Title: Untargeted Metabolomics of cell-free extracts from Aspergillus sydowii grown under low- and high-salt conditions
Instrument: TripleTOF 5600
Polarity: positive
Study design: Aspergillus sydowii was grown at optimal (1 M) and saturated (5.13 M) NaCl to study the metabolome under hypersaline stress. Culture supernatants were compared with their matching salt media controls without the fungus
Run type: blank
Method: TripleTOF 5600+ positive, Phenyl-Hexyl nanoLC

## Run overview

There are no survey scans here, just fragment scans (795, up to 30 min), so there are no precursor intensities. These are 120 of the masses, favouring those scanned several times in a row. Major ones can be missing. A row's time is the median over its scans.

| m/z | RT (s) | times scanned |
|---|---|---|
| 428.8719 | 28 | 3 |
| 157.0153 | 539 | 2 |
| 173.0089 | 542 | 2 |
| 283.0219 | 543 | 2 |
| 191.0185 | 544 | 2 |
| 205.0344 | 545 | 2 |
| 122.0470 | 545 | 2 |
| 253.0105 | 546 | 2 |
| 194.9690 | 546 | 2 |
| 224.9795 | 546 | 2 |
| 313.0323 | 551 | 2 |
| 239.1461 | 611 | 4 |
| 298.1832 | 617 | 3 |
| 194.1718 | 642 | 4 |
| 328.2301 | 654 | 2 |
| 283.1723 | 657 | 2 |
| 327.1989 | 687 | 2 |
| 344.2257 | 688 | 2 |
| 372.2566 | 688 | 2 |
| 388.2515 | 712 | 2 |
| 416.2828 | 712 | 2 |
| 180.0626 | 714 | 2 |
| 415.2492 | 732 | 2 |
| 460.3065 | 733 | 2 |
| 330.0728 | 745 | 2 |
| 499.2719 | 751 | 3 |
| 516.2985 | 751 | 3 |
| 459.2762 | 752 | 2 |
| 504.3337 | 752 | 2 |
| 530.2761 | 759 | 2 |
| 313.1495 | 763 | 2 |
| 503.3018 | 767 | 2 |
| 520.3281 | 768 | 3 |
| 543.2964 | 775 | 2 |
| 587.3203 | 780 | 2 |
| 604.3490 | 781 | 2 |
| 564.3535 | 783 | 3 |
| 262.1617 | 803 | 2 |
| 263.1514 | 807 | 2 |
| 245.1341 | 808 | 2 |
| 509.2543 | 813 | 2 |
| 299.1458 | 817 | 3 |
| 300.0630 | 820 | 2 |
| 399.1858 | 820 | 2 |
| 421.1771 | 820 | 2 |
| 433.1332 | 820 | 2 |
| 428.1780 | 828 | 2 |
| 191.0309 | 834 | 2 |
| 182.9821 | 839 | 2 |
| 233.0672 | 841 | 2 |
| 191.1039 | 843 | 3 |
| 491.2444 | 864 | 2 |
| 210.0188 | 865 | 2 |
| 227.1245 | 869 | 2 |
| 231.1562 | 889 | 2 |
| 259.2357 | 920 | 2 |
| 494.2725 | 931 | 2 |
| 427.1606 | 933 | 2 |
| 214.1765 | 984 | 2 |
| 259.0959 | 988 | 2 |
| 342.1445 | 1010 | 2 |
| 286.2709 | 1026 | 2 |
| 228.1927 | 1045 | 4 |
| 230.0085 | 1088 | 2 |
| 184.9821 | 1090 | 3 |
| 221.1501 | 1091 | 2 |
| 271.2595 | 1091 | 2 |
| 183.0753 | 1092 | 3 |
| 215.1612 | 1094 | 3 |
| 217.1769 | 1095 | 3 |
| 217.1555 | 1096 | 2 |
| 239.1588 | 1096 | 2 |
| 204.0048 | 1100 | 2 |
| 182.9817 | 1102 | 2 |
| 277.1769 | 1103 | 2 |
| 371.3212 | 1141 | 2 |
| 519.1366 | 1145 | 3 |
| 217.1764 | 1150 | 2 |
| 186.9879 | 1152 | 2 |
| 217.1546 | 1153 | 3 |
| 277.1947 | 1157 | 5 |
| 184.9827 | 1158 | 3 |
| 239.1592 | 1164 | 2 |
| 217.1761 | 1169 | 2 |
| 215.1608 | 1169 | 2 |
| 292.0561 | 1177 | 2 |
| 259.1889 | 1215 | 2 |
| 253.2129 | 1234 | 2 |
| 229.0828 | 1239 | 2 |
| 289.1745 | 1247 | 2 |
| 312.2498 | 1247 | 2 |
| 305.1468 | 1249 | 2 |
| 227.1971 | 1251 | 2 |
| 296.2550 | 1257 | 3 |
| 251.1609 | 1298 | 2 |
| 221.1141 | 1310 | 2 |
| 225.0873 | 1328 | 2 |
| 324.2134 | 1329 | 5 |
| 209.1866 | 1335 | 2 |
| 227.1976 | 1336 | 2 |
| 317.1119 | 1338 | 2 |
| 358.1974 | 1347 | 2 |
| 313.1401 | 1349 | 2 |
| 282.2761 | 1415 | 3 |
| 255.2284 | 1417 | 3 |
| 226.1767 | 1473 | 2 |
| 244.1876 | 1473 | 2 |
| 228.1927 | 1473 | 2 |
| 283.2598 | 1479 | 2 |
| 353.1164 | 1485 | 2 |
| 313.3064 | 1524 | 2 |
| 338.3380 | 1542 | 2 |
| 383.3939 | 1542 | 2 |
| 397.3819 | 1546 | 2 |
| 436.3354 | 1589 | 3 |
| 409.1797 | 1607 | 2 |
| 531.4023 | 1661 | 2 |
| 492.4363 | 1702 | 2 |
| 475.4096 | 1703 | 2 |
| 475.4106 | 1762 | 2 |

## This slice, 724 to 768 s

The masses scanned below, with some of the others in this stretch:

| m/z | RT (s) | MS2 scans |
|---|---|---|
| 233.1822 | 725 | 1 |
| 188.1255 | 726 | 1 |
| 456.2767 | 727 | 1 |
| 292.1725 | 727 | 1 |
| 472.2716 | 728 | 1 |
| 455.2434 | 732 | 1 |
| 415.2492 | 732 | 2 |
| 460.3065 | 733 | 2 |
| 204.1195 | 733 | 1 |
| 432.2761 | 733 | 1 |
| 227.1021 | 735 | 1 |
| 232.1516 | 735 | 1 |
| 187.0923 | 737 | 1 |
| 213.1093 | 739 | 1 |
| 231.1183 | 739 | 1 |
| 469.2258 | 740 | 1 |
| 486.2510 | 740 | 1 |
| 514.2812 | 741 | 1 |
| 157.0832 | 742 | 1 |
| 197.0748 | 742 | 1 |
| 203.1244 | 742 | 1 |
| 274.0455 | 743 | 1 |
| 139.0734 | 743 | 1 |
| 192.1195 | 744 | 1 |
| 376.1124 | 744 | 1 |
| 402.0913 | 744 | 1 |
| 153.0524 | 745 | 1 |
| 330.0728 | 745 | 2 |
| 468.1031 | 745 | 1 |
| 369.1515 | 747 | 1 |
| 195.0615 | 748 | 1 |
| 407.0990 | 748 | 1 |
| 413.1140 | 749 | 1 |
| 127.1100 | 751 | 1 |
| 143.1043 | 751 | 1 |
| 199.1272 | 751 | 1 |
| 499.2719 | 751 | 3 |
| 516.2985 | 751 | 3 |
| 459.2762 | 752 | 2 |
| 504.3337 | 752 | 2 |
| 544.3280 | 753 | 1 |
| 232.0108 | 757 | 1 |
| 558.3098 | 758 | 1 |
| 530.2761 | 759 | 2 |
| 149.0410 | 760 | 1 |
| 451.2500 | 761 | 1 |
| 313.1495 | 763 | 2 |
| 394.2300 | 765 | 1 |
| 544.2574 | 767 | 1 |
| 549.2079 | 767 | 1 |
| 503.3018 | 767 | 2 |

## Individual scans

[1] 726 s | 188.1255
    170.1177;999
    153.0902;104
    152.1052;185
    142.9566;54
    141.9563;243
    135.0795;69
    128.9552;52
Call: Ion C9H18NO3+, likely [M+H]+ of C9H17NO3; structure open. This scan alone may not settle the call.
Assigned peaks:
  m/z 170.1177 C9H16NO2+
  m/z 153.0902 C9H13O2+
  m/z 135.0795 C9H11O+
Candidates for C9H17NO3 [M+H]+, with the chance of each:
  9-amino-9-oxononanoic acid, NC(=O)CCCCCCCC(=O)O: 0.25
  3-(2-amino-2-oxoethyl)-5-methylhexanoic acid, CC(C)CC(CC(N)=O)CC(=O)O: 0.04
  something else: 0.71

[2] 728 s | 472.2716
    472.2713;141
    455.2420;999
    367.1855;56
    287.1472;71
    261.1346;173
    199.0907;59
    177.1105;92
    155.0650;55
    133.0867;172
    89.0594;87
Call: Ion C20H42NO11+, likely [M+NH4]+ of C20H38O11; structure open.

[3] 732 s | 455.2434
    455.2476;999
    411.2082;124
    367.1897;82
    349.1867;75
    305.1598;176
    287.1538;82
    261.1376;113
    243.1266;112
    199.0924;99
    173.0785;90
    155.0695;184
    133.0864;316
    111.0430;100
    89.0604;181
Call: Elutes with scan 2, and the two masses fit one molecule, C20H38O11, as [M+NH4]+ there and [M+H]+ here. That would make the ion C20H39O11+.
Assigned peaks:
  m/z 455.2476 precursor
  m/z 349.1867 C16H29O8+
  m/z 305.1598 C14H25O7+
  m/z 155.0695 C8H11O3+
  m/z 133.0864 C6H13O3+
  m/z 111.0430 C6H7O2+
  m/z 89.0604 C4H9O2+

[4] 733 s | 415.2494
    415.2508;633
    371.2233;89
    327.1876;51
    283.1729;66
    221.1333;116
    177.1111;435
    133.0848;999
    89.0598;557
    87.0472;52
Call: [M+H]+ of C18H38O10, probably Nonaethylene glycol, OCCOCCOCCOCCOCCOCCOCCOCCOCCO. This scan alone may not settle the call.
Assigned peaks:
  m/z 415.2508 precursor
  m/z 283.1729 C12H27O7+ (piece *OCCOCCOCCOCCOCCOCCO)
  m/z 221.1333 C17H17+
  m/z 177.1111 C8H17O4+ (piece *CCOCCOCCOCCO)
  m/z 133.0848 C6H13O3+ (piece *CCOCCOCCO)
  m/z 89.0598 C4H9O2+ (piece *CCOCCO)
Candidates for C18H38O10 [M+H]+, with the chance of each:
  Nonaethylene glycol, OCCOCCOCCOCCOCCOCCOCCOCCOCCO: 0.76
  something else: 0.24

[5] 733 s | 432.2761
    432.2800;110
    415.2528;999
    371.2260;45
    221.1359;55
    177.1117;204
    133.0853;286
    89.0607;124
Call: Comes out with scan 4, and the two masses fit one molecule, C18H38O10, as [M+H]+ there and [M+NH4]+ here. [M+NH4]+ of C18H38O10, probably Nonaethylene glycol, OCCOCCOCCOCCOCCOCCOCCOCCOCCO. Likely class: Organooxygen compounds.
Assigned peaks:
  m/z 432.2800 precursor
  m/z 415.2528 C18H39O10+
  m/z 371.2260 C16H35O9+ (piece *OCCOCCOCCOCCOCCOCCOCCOCCO)
  m/z 177.1117 C8H17O4+ (piece *CCOCCOCCOCCO)
  m/z 133.0853 C6H13O3+ (piece *CCOCCOCCO)
  m/z 89.0607 C4H9O2+ (piece *CCOCCO)
Candidates for C18H38O10 [M+NH4]+, with the chance of each:
  Nonaethylene glycol, OCCOCCOCCOCCOCCOCCOCCOCCOCCO: 0.86
  something else: 0.14

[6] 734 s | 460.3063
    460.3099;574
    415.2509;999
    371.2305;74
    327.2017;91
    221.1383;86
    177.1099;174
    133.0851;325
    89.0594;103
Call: Losses from the precursor: C2H7N to 415.2509. By mass alone: 89.0594 C4H9O2+. Formula: undetermined. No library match.

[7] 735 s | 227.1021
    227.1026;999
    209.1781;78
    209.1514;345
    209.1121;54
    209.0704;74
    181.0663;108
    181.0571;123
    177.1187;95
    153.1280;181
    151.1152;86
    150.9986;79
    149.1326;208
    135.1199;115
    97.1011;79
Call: By mass alone: 97.1011 C7H13+. Formula: undetermined. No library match.

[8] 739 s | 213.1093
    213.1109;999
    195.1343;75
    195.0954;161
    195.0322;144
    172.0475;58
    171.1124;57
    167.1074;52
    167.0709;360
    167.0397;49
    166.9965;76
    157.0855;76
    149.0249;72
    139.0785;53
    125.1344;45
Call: Best ion formula, uncertain: C11H17O4+. This scan alone may not settle the call.

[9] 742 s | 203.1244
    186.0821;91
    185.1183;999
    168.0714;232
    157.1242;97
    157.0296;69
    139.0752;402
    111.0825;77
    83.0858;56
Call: By mass alone: 111.0825 C7H11O+. Formula: undetermined. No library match.

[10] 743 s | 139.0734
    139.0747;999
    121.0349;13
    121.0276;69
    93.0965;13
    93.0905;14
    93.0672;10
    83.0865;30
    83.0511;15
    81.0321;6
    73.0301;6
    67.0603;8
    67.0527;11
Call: Losses from the precursor: CH2O2 to 93.0672. By mass alone: 83.0865 C6H11+, 73.0301 C3H5O2+. Formula: undetermined. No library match.

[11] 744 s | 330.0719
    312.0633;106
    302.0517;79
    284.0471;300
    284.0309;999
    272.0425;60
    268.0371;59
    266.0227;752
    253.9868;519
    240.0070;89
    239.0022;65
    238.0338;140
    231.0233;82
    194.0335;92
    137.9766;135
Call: Losses from the precursor: H2O to 312.0633, C2H6O to 284.0309. Candidate ion formulas, none certain: C16H13FN3O2S+ 0.86; C10H17N3NaO6S+ 0.11. Assuming C16H13FN3O2S+: assigned product ions: 312.0633 C16H11FN3OS+, 284.0471 C14H10N3O2S+, 284.0309 C14H7FN3OS+, 268.0371 C14H7FN3S+. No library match.

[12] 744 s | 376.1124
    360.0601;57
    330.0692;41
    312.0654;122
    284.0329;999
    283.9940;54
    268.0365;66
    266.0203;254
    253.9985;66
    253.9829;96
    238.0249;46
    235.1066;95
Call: Candidate ion formulas, none certain: C17H18N3O7+ 0.22. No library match.

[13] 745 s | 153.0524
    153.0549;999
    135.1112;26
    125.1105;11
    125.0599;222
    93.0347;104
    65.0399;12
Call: [M+H]+ of C8H8O3; best candidate, uncertain: Vanillin, COc1cc(C=O)ccc1O.
Assigned peaks:
  m/z 153.0549 precursor
  m/z 125.0599 C7H9O2+
  m/z 93.0347 C6H5O+
  m/z 65.0399 C5H5+
Candidates for C8H8O3 [M+H]+, with the chance of each:
  Vanillin, COc1cc(C=O)ccc1O: 0.65
  something else: 0.35

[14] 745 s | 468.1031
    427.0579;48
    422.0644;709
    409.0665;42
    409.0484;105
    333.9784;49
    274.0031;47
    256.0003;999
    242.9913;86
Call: Losses from the precursor: C2H6O to 422.0644. Candidate ion formulas, none certain: C23H22N3O4S2+ 0.10. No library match.

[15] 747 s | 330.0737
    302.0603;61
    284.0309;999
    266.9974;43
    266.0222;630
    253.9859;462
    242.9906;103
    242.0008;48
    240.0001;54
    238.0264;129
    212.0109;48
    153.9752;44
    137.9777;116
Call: Losses from the precursor: C2H6O to 284.0309. Candidate ion formulas, none certain: C12H16N3O6S+ 0.23. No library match.

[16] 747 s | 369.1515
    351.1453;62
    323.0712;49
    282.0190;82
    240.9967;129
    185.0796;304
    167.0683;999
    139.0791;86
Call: Best ion formula, uncertain: C18H25O8+. Much of the strong signal is not assigned to this ion.

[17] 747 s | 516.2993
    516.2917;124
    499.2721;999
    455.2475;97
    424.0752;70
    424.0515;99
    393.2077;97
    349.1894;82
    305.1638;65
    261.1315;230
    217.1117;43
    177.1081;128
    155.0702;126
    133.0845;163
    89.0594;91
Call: [M+NH4]+ of C22H42O12; best candidate, uncertain: OCCOCCOCCOCCOC1COC2C(OCCOCCOCCOCCO)COC12.
Assigned peaks:
  m/z 499.2721 C22H43O12+
  m/z 455.2475 C20H39O11+
  m/z 261.1315 C12H21O6+
  m/z 155.0702 C8H11O3+
  m/z 133.0845 C6H13O3+
  m/z 89.0594 C4H9O2+
Candidates for C22H42O12 [M+NH4]+, with the chance of each:
  OCCOCCOCCOCCOC1COC2C(OCCOCCOCCOCCO)COC12: 0.53
  O=C(CCCCC(=O)OCCOCCOCCOCCO)OCCOCCOCCOCCO: 0.07
  something else: 0.40

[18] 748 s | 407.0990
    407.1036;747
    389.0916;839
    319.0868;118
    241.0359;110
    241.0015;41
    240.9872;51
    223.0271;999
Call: Losses from the precursor: H2O to 389.0916. Candidate ion formulas, none certain: C20H15N4O6+ 0.19. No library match.

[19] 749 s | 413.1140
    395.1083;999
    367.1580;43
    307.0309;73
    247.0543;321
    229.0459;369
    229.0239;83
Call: Candidate ion formulas, none certain: C21H21N2O5S+ 0.09. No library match.

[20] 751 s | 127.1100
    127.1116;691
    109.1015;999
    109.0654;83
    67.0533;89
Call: Ion C8H15O+, likely [M+H]+ of C8H14O; structure open.
Assigned peaks:
  m/z 127.1116 precursor
  m/z 109.1015 C8H13+
  m/z 67.0533 C5H7+

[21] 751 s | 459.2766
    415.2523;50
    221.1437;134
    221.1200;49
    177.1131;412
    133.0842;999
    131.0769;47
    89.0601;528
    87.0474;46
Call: The ion is C20H43O11+.

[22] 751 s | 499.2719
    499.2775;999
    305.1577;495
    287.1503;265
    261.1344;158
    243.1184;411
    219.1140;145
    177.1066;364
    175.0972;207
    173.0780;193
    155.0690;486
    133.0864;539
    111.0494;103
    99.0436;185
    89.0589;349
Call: Comes out with scan 17, and together they fit one molecule, C22H42O12, as [M+NH4]+ there and [M+H]+ here. That would make the ion C22H43O12+.
Assigned peaks:
  m/z 499.2775 precursor
  m/z 305.1577 C14H25O7+
  m/z 261.1344 C12H21O6+
  m/z 243.1184 C19H15+
  m/z 175.0972 C8H15O4+
  m/z 155.0690 C8H11O3+
  m/z 133.0864 C6H13O3+
  m/z 99.0436 C5H7O2+
  m/z 89.0589 C4H9O2+
Candidates for C22H42O12 [M+H]+, with the chance of each:
  OCCOCCOCCOCCOC1COC2C(OCCOCCOCCOCCO)COC12: 0.19
  O=C(CCCCC(=O)OCCOCCOCCOCCO)OCCOCCOCCOCCO: 0.17
  something else: 0.64

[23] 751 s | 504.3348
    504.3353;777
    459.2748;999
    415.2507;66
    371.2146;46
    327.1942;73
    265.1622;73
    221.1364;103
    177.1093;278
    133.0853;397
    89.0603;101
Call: Best ion formula, uncertain: C22H50NO11+.

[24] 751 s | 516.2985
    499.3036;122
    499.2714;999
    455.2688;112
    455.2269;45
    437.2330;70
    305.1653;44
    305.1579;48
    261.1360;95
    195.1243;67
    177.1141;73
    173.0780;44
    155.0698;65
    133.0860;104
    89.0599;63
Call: Ion C22H46NO12+, likely [M+NH4]+ of C22H42O12; structure open. This scan alone may not settle the call.
Assigned peaks:
  m/z 499.2714 C22H43O12+
  m/z 195.1243 C8H19O5+
  m/z 177.1141 C8H17O4+
  m/z 155.0698 C8H11O3+
  m/z 133.0860 C6H13O3+
  m/z 89.0599 C4H9O2+
Candidates for C22H42O12 [M+NH4]+, with the chance of each:
  OCCOCCOCCOCCOC1COC2C(OCCOCCOCCOCCO)COC12: 0.41
  O=C(CCCCC(=O)OCCOCCOCCOCCO)OCCOCCOCCOCCO: 0.05
  something else: 0.54

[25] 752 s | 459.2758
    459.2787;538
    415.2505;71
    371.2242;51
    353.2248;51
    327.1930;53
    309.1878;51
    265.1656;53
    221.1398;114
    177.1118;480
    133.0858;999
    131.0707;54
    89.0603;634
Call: Tentative: decaethylene glycol (C20H42O11, [M+H]+), OCCOCCOCCOCCOCCOCCOCCOCCOCCOCCO, or a close isomer.
Assigned peaks:
  m/z 459.2787 precursor
  m/z 415.2505 C18H39O10+
  m/z 371.2242 C16H35O9+
  m/z 309.1878 C14H29O7+
  m/z 265.1656 C12H25O6+
  m/z 221.1398 C10H21O5+
  m/z 177.1118 C8H17O4+
  m/z 133.0858 C6H13O3+
  m/z 131.0707 C6H11O3+
  m/z 89.0603 C4H9O2+

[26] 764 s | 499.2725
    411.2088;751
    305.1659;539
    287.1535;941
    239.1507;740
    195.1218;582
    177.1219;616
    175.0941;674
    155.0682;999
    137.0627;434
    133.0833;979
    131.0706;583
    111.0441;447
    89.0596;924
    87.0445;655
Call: This mass peaks at the same time as that of scan 17, and the two masses fit one molecule, C22H42O12, as [M+NH4]+ there and [M+H]+ here. So this ion is probably C22H43O12+.

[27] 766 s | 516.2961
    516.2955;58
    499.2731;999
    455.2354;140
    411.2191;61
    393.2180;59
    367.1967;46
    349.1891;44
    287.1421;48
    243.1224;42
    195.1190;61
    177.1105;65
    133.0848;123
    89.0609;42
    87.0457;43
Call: [M+NH4]+ of C22H42O12; best candidate, uncertain: OCCOCCOCCOCCOC1COC2C(OCCOCCOCCOCCO)COC12.
Assigned peaks:
  m/z 499.2731 C22H43O12+
  m/z 411.2191 C18H35O10+
  m/z 367.1967 C16H31O9+
  m/z 243.1224 C12H19O5+
  m/z 195.1190 C15H15+
  m/z 177.1105 C8H17O4+
  m/z 133.0848 C6H13O3+
  m/z 89.0609 C4H9O2+
  m/z 87.0457 C4H7O2+
Candidates for C22H42O12 [M+NH4]+, with the chance of each:
  OCCOCCOCCOCCOC1COC2C(OCCOCCOCCOCCO)COC12: 0.55
  O=C(CCCCC(=O)OCCOCCOCCOCCO)OCCOCCOCCOCCO: 0.07
  something else: 0.38

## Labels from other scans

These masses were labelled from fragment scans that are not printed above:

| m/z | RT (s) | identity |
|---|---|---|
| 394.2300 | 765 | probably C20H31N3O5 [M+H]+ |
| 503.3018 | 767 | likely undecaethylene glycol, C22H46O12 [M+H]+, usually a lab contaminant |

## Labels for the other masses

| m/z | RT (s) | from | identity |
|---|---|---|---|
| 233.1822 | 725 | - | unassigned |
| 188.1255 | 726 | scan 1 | probably C9H17NO3 [M+H]+ |
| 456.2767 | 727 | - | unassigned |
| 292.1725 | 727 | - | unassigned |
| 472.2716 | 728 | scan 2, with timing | probably [M+NH4]+ of the molecule that gives 455.2434 (C20H38O11), in a PEG-type series, so probably a contaminant |
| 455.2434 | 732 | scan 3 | probably C20H38O11 [M+H]+, in a PEG-type series, so probably a contaminant |
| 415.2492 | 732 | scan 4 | likely Nonaethylene glycol, C18H38O10 [M+H]+, usually a lab contaminant |
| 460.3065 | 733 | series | probably an ethoxylated polymer, in a series 44.026 Da apart in neutral mass |
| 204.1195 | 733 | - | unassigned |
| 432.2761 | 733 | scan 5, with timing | probably [M+NH4]+ of the molecule that gives 415.2492 (likely Nonaethylene glycol), usually a lab contaminant |
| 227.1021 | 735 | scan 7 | unassigned |
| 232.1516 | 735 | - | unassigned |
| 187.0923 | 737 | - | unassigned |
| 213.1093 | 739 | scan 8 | tentatively C11H17O4+ |
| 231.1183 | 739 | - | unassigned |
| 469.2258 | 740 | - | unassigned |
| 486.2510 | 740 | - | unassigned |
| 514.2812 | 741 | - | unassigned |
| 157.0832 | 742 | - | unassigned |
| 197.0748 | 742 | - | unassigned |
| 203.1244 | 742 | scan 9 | unassigned |
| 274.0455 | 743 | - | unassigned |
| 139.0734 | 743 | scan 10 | unassigned |
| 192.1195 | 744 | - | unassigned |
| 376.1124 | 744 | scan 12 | unassigned |
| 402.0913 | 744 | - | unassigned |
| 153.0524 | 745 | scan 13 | tentatively Vanillin, C8H8O3 [M+H]+ |
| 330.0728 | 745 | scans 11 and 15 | unassigned |
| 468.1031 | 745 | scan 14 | unassigned |
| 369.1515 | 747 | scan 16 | tentatively C18H25O8+ (the spectrum may be mixed) |
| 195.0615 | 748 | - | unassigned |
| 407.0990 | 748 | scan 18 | unassigned |
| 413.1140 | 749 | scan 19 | unassigned |
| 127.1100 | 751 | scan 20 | probably C8H14O [M+H]+ |
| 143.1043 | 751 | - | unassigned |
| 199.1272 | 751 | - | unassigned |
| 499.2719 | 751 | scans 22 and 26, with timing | probably [M+H]+ of the molecule that gives 516.2985 (tentatively OCCOCCOCCOCCOC1COC2C(OCCOCCOCCOCCO)COC12), usually a lab contaminant |
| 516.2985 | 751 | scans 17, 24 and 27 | tentatively OCCOCCOCCOCCOC1COC2C(OCCOCCOCCOCCO)COC12, C22H42O12 [M+NH4]+, usually a lab contaminant |
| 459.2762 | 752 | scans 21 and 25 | tentatively decaethylene glycol or an isomer, C20H42O11 [M+H]+, usually a lab contaminant |
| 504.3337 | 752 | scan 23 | tentatively C22H50NO11+, in a PEG-type series, so probably a contaminant |
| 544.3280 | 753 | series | probably an ethoxylated polymer, in a series 44.026 Da apart in neutral mass |
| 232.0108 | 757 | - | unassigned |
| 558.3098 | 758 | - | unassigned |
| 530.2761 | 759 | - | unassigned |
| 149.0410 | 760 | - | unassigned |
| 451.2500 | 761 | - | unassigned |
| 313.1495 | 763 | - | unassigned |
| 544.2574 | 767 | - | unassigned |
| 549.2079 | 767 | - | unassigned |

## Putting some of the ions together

- At 732 s, 2 masses probably come from one molecule, C20H38O11, in a PEG-type series, so probably a contaminant: 455.2434 [M+H]+ and 472.2716 [M+NH4]+.
- At 732 s, 2 masses probably come from one molecule, likely Nonaethylene glycol (C18H38O10), usually a lab contaminant: 415.2492 [M+H]+ and 432.2761 [M+NH4]+.
- At 751 s, 2 masses probably come from one molecule, tentatively OCCOCCOCCOCCOC1COC2C(OCCOCCOCCOCCO)COC12 (C22H42O12), usually a lab contaminant: 516.2985 [M+NH4]+ and 499.2719 [M+H]+.